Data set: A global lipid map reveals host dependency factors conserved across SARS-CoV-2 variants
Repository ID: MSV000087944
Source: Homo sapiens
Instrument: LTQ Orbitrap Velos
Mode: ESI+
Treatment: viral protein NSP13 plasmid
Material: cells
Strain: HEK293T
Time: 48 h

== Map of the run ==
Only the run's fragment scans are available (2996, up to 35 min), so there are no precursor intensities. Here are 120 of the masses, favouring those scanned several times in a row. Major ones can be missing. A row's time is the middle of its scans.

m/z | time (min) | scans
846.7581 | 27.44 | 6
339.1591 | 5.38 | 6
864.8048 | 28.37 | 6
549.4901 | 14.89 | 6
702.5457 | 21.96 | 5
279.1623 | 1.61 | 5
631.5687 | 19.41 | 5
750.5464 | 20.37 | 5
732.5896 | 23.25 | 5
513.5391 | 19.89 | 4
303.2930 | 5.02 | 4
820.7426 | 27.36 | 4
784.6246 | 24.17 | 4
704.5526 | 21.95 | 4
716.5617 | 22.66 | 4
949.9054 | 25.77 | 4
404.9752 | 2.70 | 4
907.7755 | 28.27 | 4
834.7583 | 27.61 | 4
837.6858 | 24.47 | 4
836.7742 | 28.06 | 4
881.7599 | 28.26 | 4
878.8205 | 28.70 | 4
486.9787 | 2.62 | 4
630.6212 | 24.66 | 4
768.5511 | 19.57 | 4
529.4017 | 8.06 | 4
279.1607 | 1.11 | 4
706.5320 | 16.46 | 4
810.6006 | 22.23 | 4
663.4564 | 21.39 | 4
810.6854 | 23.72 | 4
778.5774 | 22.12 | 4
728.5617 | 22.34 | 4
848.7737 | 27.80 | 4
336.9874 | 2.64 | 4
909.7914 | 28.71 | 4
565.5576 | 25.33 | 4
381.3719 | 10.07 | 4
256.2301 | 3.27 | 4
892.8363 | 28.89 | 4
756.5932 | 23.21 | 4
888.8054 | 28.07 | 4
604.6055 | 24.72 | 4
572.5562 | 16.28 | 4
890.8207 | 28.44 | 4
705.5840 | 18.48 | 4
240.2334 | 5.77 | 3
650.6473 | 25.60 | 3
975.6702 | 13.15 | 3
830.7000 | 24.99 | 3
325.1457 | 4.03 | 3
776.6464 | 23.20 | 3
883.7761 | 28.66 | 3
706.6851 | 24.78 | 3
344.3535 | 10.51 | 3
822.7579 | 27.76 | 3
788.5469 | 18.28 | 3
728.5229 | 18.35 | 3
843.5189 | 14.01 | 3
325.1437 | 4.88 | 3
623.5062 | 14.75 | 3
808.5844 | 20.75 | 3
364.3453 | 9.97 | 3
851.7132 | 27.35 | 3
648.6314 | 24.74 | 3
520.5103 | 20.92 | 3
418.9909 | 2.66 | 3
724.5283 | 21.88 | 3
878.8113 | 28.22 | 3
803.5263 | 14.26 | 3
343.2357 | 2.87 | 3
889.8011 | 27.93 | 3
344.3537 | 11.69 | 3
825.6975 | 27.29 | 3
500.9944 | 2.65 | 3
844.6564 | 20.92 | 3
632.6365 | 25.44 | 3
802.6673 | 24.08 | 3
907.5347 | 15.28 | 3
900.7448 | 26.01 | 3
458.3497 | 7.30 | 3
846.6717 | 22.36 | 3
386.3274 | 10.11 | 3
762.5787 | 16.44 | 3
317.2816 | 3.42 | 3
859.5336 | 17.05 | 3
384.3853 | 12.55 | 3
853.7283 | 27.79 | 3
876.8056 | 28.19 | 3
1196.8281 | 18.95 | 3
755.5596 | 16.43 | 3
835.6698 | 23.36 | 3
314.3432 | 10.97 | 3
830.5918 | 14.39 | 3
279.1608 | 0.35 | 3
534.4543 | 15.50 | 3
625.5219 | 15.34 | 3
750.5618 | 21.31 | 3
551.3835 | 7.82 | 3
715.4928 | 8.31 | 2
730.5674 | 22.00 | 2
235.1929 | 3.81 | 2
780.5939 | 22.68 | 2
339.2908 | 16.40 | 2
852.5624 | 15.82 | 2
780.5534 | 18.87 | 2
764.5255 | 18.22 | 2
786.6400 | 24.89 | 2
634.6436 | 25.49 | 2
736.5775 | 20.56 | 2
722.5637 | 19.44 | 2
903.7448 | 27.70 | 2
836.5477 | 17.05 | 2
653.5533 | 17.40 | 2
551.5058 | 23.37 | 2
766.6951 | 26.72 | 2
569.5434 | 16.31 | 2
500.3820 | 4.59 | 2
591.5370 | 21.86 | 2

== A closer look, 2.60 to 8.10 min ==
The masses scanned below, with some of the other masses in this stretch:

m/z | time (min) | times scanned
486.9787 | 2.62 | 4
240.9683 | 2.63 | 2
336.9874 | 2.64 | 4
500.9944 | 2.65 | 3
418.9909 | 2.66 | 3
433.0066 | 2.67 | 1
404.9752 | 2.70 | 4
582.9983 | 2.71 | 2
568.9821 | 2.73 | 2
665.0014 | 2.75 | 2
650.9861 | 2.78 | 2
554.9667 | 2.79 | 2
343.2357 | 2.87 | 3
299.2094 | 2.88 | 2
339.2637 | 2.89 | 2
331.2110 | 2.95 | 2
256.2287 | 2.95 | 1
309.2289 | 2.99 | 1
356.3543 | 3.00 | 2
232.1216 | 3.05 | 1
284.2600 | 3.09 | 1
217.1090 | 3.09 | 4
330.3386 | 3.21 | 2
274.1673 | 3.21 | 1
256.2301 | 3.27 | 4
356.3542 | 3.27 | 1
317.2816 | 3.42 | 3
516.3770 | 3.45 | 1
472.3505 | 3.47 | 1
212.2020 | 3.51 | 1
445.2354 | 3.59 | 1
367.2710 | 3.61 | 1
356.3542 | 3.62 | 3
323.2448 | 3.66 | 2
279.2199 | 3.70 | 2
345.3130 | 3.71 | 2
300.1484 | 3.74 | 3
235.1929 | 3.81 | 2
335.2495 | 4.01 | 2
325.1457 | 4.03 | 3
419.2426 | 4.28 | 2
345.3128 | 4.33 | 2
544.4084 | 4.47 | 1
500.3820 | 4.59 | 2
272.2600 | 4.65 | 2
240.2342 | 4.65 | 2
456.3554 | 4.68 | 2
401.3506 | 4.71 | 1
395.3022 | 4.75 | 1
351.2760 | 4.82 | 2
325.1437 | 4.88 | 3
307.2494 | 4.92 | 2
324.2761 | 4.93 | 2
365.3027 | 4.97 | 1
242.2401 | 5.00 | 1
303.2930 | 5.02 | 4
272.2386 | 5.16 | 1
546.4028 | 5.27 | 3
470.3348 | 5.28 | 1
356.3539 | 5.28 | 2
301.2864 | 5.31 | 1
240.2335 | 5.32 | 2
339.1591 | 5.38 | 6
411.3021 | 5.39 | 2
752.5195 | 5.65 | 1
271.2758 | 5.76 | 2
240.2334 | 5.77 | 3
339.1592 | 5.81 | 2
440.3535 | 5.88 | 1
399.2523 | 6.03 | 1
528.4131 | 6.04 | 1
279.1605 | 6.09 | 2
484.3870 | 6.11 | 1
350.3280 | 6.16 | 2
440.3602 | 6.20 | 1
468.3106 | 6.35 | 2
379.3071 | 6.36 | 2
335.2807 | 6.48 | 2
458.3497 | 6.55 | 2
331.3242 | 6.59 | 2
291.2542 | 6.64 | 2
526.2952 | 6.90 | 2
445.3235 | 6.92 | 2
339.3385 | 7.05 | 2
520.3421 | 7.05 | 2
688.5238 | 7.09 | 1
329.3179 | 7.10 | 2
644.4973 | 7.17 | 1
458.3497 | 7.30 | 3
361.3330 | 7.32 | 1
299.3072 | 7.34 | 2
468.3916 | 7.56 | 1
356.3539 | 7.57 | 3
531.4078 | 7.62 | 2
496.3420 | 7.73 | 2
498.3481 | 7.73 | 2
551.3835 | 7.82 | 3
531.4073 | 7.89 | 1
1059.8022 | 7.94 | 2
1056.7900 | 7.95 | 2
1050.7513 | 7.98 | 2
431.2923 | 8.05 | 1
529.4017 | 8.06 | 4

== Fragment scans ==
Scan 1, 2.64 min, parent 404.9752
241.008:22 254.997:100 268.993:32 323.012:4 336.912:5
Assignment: Likely salt cluster ion: C8H9O8F3Na5+. This scan alone may not settle the call. Estimated probability 0.92.

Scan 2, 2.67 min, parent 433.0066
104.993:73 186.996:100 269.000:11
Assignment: Likely salt cluster ion: C10H15O10Na6+. Estimated probability 0.87.

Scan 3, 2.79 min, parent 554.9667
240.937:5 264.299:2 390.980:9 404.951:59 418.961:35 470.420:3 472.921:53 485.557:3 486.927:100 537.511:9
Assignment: Reads as inorganic or metal-containing ion. Estimated probability 0.65.

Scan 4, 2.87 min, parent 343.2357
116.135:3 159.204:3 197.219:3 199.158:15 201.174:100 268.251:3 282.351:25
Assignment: Formula candidates: C16H31N4O4+, score 0.10.

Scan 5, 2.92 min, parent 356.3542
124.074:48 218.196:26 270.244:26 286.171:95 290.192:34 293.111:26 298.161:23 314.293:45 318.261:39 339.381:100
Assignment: Ion formula probably C22H46NO2+. Some main peaks are unassigned, so the spectrum may be mixed.

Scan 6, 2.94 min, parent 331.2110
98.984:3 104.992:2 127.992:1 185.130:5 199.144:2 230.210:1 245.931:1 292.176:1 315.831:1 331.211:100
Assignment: Composition C15H32NaO6+; not identified further. This ion alone may not settle the call.

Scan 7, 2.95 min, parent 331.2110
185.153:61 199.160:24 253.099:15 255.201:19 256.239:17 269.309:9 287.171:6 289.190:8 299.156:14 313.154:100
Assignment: Ion formula probably C15H32NaO6+. This ion alone may not settle the call. Some main peaks are unassigned, so the spectrum may be mixed.

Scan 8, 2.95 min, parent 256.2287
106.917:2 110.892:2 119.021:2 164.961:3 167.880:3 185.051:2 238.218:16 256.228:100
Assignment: Composition C15H30NO2+; not identified further. This scan alone may not settle the call. Estimated probability 0.92.

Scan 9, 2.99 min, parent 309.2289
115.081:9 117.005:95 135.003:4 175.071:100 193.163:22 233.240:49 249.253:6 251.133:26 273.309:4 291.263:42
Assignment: Ion formula probably C15H33O6+. This scan alone may not settle the call. Some main peaks are unassigned, so the spectrum may be mixed.

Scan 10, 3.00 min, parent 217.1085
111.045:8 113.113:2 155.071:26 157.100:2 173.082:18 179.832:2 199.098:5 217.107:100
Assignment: Ion formula probably C10H17O5+. This scan alone may not settle the call. Estimated probability 0.70.
Structure candidates, most likely first: Lactone G (AA-DEG), O=C1CCCCC(=O)OCCOCCO1 as [M+H]+ 42%; bis(2-hydroxyethyl) hexanedioate, O=C(CCCCC(=O)OCCO)OCCO as [M+H-H2O]+ 5%; 6-[2-(2-hydroxyethoxy)ethoxy]-6-oxohexanoic acid, O=C(O)CCCCC(=O)OCCOCCO as [M+H-H2O]+ 4%; something else 49%

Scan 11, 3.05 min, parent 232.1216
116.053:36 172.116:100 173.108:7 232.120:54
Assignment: Fragment formulas: 172.116 C9H18NS+, 116.053 C5H10NS+. Ion formula probably C11H22NS2+. Estimated probability 0.85.

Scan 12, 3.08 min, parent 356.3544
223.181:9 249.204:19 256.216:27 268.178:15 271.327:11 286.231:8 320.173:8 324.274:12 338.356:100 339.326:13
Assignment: Ion formula probably C22H46NO2+. This scan alone may not settle the call. Some main peaks are unassigned, so the spectrum may be mixed.

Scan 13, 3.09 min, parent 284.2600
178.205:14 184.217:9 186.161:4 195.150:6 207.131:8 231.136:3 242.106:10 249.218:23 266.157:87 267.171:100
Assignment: Ion formula probably C17H34NO2+. This scan alone may not settle the call. Some main peaks are unassigned, so the spectrum may be mixed.

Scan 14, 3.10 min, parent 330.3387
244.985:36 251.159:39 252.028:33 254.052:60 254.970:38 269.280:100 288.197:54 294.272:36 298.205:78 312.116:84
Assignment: Ion formula probably C20H44NO2+. This scan alone may not settle the call. Some main peaks are unassigned, so the spectrum may be mixed.

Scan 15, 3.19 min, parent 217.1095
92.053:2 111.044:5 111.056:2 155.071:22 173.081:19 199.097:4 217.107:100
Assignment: Low-mass fragments fit 155.071 C8H11O3+, 111.056 C5H7N2O+.

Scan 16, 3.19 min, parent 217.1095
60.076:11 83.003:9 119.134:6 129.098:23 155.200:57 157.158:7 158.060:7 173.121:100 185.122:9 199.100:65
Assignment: Mass differences fit H2O to 199.100. Low-mass fragments fit 158.060 C10H8NO+.

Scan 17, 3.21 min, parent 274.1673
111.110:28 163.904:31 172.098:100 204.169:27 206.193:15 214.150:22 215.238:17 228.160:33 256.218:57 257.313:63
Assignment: Low-mass fragments fit 172.098 C8H14NO3+.

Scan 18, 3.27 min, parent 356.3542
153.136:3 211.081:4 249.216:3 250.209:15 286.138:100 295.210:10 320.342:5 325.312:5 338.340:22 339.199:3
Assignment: Ion formula probably C22H46NO2+. Some main peaks are unassigned, so the spectrum may be mixed.

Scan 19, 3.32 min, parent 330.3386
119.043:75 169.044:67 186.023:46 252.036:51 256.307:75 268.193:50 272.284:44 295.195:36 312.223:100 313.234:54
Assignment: Ion formula probably C20H44NO2+. This scan alone may not settle the call. Some main peaks are unassigned, so the spectrum may be mixed.

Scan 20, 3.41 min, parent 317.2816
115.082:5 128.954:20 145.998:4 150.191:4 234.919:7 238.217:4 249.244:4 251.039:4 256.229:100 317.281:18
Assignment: Ion formula probably C17H37N2O3+. This ion alone may not settle the call. Estimated probability 0.59.

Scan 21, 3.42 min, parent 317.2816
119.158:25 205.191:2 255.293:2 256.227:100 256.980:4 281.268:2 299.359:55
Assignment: Composition C17H37N2O3+; not identified further. This scan alone may not settle the call.

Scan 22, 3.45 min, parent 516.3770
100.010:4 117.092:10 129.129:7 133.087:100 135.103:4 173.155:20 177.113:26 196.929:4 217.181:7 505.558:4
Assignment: [M+NH4]+ of C24H50O10; best candidate, uncertain: CCCCCCOCCOCCOCCOCCOCCOCCOCCOCCOCCO. Estimated probability 0.61. Likely class: Organooxygen compounds.
Structure candidates for C24H50O10 [M+NH4]+, most likely first: CCCCCCOCCOCCOCCOCCOCCOCCOCCOCCOCCO 61%; CCC(C)CCOCCOCCOCCOCCOCCOCCOCCOCCOCCO (in silico) 3%; something else 36%

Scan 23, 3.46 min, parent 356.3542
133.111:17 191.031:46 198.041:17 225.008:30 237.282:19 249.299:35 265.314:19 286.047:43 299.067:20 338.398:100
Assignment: Ion formula probably C22H46NO2+. Some main peaks are unassigned, so the spectrum may be mixed.

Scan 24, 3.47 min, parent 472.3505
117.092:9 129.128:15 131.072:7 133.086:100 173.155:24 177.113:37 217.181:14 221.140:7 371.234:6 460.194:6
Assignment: [M+NH4]+ of C22H46O9; best candidate, uncertain: CCCCCCOCCOCCOCCOCCOCCOCCOCCOCCO. Estimated probability 0.63.
Structure candidates for C22H46O9 [M+NH4]+, most likely first: CCCCCCOCCOCCOCCOCCOCCOCCOCCOCCO 63%; CCC(C)CCOCCOCCOCCOCCOCCOCCOCCOCCO 8%; something else 29%

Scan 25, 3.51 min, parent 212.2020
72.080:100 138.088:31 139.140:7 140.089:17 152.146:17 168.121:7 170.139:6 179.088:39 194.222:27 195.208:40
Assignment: Ion formula probably C13H26NO+. This scan alone may not settle the call. Some main peaks are unassigned, so the spectrum may be mixed.

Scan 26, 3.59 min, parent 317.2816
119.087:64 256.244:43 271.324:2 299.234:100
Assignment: Composition C17H37N2O3+; not identified further. This scan alone may not settle the call. Some main peaks are unassigned, so the spectrum may be mixed.

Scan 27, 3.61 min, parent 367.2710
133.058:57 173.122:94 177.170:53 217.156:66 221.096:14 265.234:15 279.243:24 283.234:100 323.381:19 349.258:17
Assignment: Composition C18H39O7+; not identified further. This scan alone may not settle the call. Some main peaks are unassigned, so the spectrum may be mixed.

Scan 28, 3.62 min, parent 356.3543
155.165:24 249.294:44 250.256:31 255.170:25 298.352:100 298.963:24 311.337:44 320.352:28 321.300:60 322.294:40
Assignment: Ion formula probably C22H46NO2+. This scan alone may not settle the call. Some main peaks are unassigned, so the spectrum may be mixed.

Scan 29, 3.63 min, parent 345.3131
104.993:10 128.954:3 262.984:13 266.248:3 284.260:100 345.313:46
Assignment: Formula candidates: C19H41N2O3+, score 0.27.

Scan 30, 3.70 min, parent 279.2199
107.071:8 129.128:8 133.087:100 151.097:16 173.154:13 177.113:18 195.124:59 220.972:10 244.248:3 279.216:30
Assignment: Low-mass fragments fit 129.128 C8H17O+.

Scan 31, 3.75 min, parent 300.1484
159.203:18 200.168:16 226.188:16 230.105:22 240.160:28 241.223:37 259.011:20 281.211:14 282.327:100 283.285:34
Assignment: Ion formula probably C14H23ClN3O2+. Some main peaks are unassigned, so the spectrum may be mixed.

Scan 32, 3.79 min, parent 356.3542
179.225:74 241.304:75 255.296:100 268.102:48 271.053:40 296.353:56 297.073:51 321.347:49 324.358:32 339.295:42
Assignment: Ion formula probably C22H46NO2+. Some main peaks are unassigned, so the spectrum may be mixed.

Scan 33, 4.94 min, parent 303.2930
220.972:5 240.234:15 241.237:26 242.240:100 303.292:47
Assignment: Ion formula probably C17H37N2O2+. What was isolated is the M+2 isotope of that ion.

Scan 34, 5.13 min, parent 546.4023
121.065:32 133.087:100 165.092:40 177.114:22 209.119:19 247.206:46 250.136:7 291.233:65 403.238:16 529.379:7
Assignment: [M+NH4]+ of C29H52O8; a weak lead is CCCCCCCCCc1ccc(OCCOCCOCCOCCOCCOCCOCCO)cc1 or something close to it. Estimated probability 0.51.
Structure candidates for C29H52O8 [M+NH4]+, most likely first: CCCCCCCCCc1ccc(OCCOCCOCCOCCOCCOCCOCCO)cc1 21%; CCCCCCC(C)(C)c1ccc(OCCOCCOCCOCCOCCOCCOCCO)cc1 17%; something else 62%

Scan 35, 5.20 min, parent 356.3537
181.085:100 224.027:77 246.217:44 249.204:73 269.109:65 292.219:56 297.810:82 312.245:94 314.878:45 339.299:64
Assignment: Ion formula probably C22H46NO2+. Some main peaks are unassigned, so the spectrum may be mixed.

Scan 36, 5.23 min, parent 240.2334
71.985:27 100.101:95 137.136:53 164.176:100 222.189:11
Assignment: Ion formula probably C15H30NO+. This scan alone may not settle the call. Some main peaks are unassigned, so the spectrum may be mixed.

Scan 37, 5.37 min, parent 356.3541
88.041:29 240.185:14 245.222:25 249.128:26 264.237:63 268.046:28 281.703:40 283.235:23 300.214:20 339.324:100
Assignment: Ion formula probably C22H46NO2+. Some main peaks are unassigned, so the spectrum may be mixed.

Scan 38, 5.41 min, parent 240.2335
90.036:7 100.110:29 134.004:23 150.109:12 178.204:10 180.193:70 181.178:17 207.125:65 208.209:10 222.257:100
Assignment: Ion formula probably C15H30NO+. This scan alone may not settle the call. Some main peaks are unassigned, so the spectrum may be mixed.

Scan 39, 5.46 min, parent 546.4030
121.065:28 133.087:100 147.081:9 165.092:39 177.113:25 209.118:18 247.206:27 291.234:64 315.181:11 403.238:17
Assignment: [M+NH4]+ of C29H52O8; a weak lead is CCCCCCCCCc1ccc(OCCOCCOCCOCCOCCOCCOCCO)cc1 or something close to it. Estimated probability 0.51.
Structure candidates for C29H52O8 [M+NH4]+, most likely first: CCCCCCCCCc1ccc(OCCOCCOCCOCCOCCOCCOCCO)cc1 21%; CCCCCCC(C)(C)c1ccc(OCCOCCOCCOCCOCCOCCOCCO)cc1 17%; something else 62%

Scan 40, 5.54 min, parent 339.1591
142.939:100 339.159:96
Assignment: Ion formula probably C21H23O4+. May be an in-source fragment.

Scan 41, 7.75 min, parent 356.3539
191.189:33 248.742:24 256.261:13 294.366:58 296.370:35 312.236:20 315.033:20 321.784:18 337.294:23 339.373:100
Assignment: Composition C22H46NO2+; not identified further. Some main peaks are unassigned, so the spectrum may be mixed.

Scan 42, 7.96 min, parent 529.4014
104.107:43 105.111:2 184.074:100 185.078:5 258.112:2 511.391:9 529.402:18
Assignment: Formula candidates: C32H53N2O4+, score 0.80. Top candidate: [M+H]+ of C32H52N2O4. Low-mass fragments fit 104.107 C5H14NO+. Possible markers: 104.107 (choline).

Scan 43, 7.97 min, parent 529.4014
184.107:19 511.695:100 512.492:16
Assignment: Ion formula probably C32H53N2O4+. This scan alone may not settle the call. Some main peaks are unassigned, so the spectrum may be mixed.

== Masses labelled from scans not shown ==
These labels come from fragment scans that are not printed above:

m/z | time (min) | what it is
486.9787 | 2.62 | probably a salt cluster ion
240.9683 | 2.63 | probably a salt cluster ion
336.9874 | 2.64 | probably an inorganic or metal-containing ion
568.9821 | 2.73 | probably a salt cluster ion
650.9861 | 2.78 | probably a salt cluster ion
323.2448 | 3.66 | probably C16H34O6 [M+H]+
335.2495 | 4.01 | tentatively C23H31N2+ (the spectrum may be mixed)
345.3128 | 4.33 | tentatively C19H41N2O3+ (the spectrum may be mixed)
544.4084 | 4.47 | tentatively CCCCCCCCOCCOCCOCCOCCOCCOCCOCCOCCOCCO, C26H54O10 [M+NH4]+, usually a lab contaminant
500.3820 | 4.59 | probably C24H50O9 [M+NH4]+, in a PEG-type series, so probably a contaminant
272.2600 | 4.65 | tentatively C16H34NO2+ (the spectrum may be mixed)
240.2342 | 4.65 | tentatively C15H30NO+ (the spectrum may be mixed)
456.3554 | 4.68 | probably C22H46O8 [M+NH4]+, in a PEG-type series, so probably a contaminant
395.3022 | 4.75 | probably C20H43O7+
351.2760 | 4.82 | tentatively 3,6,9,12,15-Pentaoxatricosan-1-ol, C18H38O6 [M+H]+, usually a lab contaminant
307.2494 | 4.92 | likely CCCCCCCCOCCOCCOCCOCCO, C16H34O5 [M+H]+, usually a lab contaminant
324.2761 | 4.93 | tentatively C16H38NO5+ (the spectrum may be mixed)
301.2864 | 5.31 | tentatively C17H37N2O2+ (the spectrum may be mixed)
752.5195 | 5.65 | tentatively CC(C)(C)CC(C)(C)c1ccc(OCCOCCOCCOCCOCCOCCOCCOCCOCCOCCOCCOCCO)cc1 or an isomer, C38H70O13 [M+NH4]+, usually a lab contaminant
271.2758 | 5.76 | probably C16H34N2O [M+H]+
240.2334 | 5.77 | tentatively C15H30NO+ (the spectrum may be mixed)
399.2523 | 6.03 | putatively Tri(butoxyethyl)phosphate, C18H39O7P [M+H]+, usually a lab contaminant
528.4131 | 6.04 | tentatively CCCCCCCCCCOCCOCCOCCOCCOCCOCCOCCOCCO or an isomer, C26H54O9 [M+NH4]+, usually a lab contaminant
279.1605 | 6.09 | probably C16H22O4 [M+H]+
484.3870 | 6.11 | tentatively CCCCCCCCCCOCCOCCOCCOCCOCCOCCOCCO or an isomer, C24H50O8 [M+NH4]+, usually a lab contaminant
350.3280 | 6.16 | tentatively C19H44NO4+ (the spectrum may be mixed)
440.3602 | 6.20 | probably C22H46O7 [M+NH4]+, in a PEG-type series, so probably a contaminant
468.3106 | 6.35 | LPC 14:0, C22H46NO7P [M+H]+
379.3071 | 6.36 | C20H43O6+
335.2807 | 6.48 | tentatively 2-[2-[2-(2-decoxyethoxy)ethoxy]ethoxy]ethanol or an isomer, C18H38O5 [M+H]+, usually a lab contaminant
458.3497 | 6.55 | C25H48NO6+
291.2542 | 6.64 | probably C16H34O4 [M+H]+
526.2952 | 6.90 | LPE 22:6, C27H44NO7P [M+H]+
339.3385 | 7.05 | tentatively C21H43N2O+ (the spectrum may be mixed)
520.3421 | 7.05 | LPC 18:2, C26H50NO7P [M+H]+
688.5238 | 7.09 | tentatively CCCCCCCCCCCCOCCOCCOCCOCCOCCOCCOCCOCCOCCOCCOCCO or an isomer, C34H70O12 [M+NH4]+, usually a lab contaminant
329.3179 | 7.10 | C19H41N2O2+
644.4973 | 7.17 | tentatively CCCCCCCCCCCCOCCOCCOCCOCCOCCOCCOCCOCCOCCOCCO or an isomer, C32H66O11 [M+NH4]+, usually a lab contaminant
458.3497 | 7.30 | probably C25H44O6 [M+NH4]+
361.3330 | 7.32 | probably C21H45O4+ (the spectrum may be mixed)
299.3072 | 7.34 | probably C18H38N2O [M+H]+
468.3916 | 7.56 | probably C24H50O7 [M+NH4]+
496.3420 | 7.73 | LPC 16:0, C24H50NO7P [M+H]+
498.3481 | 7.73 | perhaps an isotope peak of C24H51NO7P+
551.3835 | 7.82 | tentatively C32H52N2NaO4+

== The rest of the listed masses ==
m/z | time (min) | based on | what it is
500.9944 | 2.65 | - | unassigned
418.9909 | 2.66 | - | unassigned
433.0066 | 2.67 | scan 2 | probably a salt cluster ion
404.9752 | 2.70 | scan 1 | probably a salt cluster ion
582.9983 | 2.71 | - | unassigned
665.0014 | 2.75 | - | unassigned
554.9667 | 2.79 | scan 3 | probably an inorganic or metal-containing ion
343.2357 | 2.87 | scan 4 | unassigned
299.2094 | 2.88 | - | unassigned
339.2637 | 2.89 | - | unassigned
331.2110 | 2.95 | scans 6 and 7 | probably C15H32NaO6+
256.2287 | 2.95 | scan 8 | probably C15H30NO2+
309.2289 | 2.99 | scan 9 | tentatively C15H33O6+ (the spectrum may be mixed)
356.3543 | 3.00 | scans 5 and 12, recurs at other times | tentatively C22H46NO2+ (the spectrum may be mixed) (perhaps background, or a peak's tail)
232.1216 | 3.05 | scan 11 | tentatively C11H22NS2+
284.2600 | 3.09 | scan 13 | tentatively C17H34NO2+ (the spectrum may be mixed)
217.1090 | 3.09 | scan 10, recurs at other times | tentatively C10H17O5+ (perhaps background, or a peak's tail)
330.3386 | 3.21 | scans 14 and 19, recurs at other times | tentatively C20H44NO2+ (the spectrum may be mixed) (perhaps background, or a peak's tail)
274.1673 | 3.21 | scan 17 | unassigned
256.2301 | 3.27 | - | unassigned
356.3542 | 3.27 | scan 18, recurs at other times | tentatively C22H46NO2+ (the spectrum may be mixed) (perhaps background, or a peak's tail)
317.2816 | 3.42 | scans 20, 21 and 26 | tentatively C17H37N2O3+
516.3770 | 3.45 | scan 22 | tentatively CCCCCCOCCOCCOCCOCCOCCOCCOCCOCCOCCO, C24H50O10 [M+NH4]+, usually a lab contaminant
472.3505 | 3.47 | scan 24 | tentatively CCCCCCOCCOCCOCCOCCOCCOCCOCCOCCO, C22H46O9 [M+NH4]+, usually a lab contaminant
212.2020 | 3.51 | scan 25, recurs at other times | tentatively C13H26NO+ (the spectrum may be mixed) (perhaps background, or a peak's tail)
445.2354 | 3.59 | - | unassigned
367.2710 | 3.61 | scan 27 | probably C18H39O7+ (the spectrum may be mixed)
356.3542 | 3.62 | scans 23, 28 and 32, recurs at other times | tentatively C22H46NO2+ (the spectrum may be mixed) (perhaps background, or a peak's tail)
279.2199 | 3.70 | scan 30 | unassigned
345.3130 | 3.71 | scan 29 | unassigned
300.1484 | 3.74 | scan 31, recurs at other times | tentatively C14H23ClN3O2+ (the spectrum may be mixed) (perhaps background, or a peak's tail)
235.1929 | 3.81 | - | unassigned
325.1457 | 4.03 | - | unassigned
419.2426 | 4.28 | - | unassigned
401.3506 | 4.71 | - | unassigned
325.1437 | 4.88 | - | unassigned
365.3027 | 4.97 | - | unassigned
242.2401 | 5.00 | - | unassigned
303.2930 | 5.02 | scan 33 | perhaps an isotope peak of C17H37N2O2+
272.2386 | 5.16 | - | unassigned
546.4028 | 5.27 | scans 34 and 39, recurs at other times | tentatively CCCCCCCCCc1ccc(OCCOCCOCCOCCOCCOCCOCCO)cc1 or an isomer, C29H52O8 [M+NH4]+, usually a lab contaminant (perhaps background, or a peak's tail)
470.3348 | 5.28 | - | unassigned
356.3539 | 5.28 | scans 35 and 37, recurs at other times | tentatively C22H46NO2+ (the spectrum may be mixed) (perhaps background, or a peak's tail)
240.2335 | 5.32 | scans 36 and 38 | tentatively C15H30NO+ (the spectrum may be mixed)
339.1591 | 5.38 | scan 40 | tentatively C21H23O4+
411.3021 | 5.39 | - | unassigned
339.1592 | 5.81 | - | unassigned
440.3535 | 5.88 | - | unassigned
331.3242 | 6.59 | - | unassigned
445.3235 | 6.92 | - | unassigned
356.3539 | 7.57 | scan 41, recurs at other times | probably C22H46NO2+ (the spectrum may be mixed) (perhaps background, or a peak's tail)
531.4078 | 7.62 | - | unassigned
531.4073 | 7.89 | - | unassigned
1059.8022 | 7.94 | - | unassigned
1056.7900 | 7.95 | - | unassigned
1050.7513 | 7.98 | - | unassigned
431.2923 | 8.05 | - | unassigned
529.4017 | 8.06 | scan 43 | tentatively C32H53N2O4+ (the spectrum may be mixed)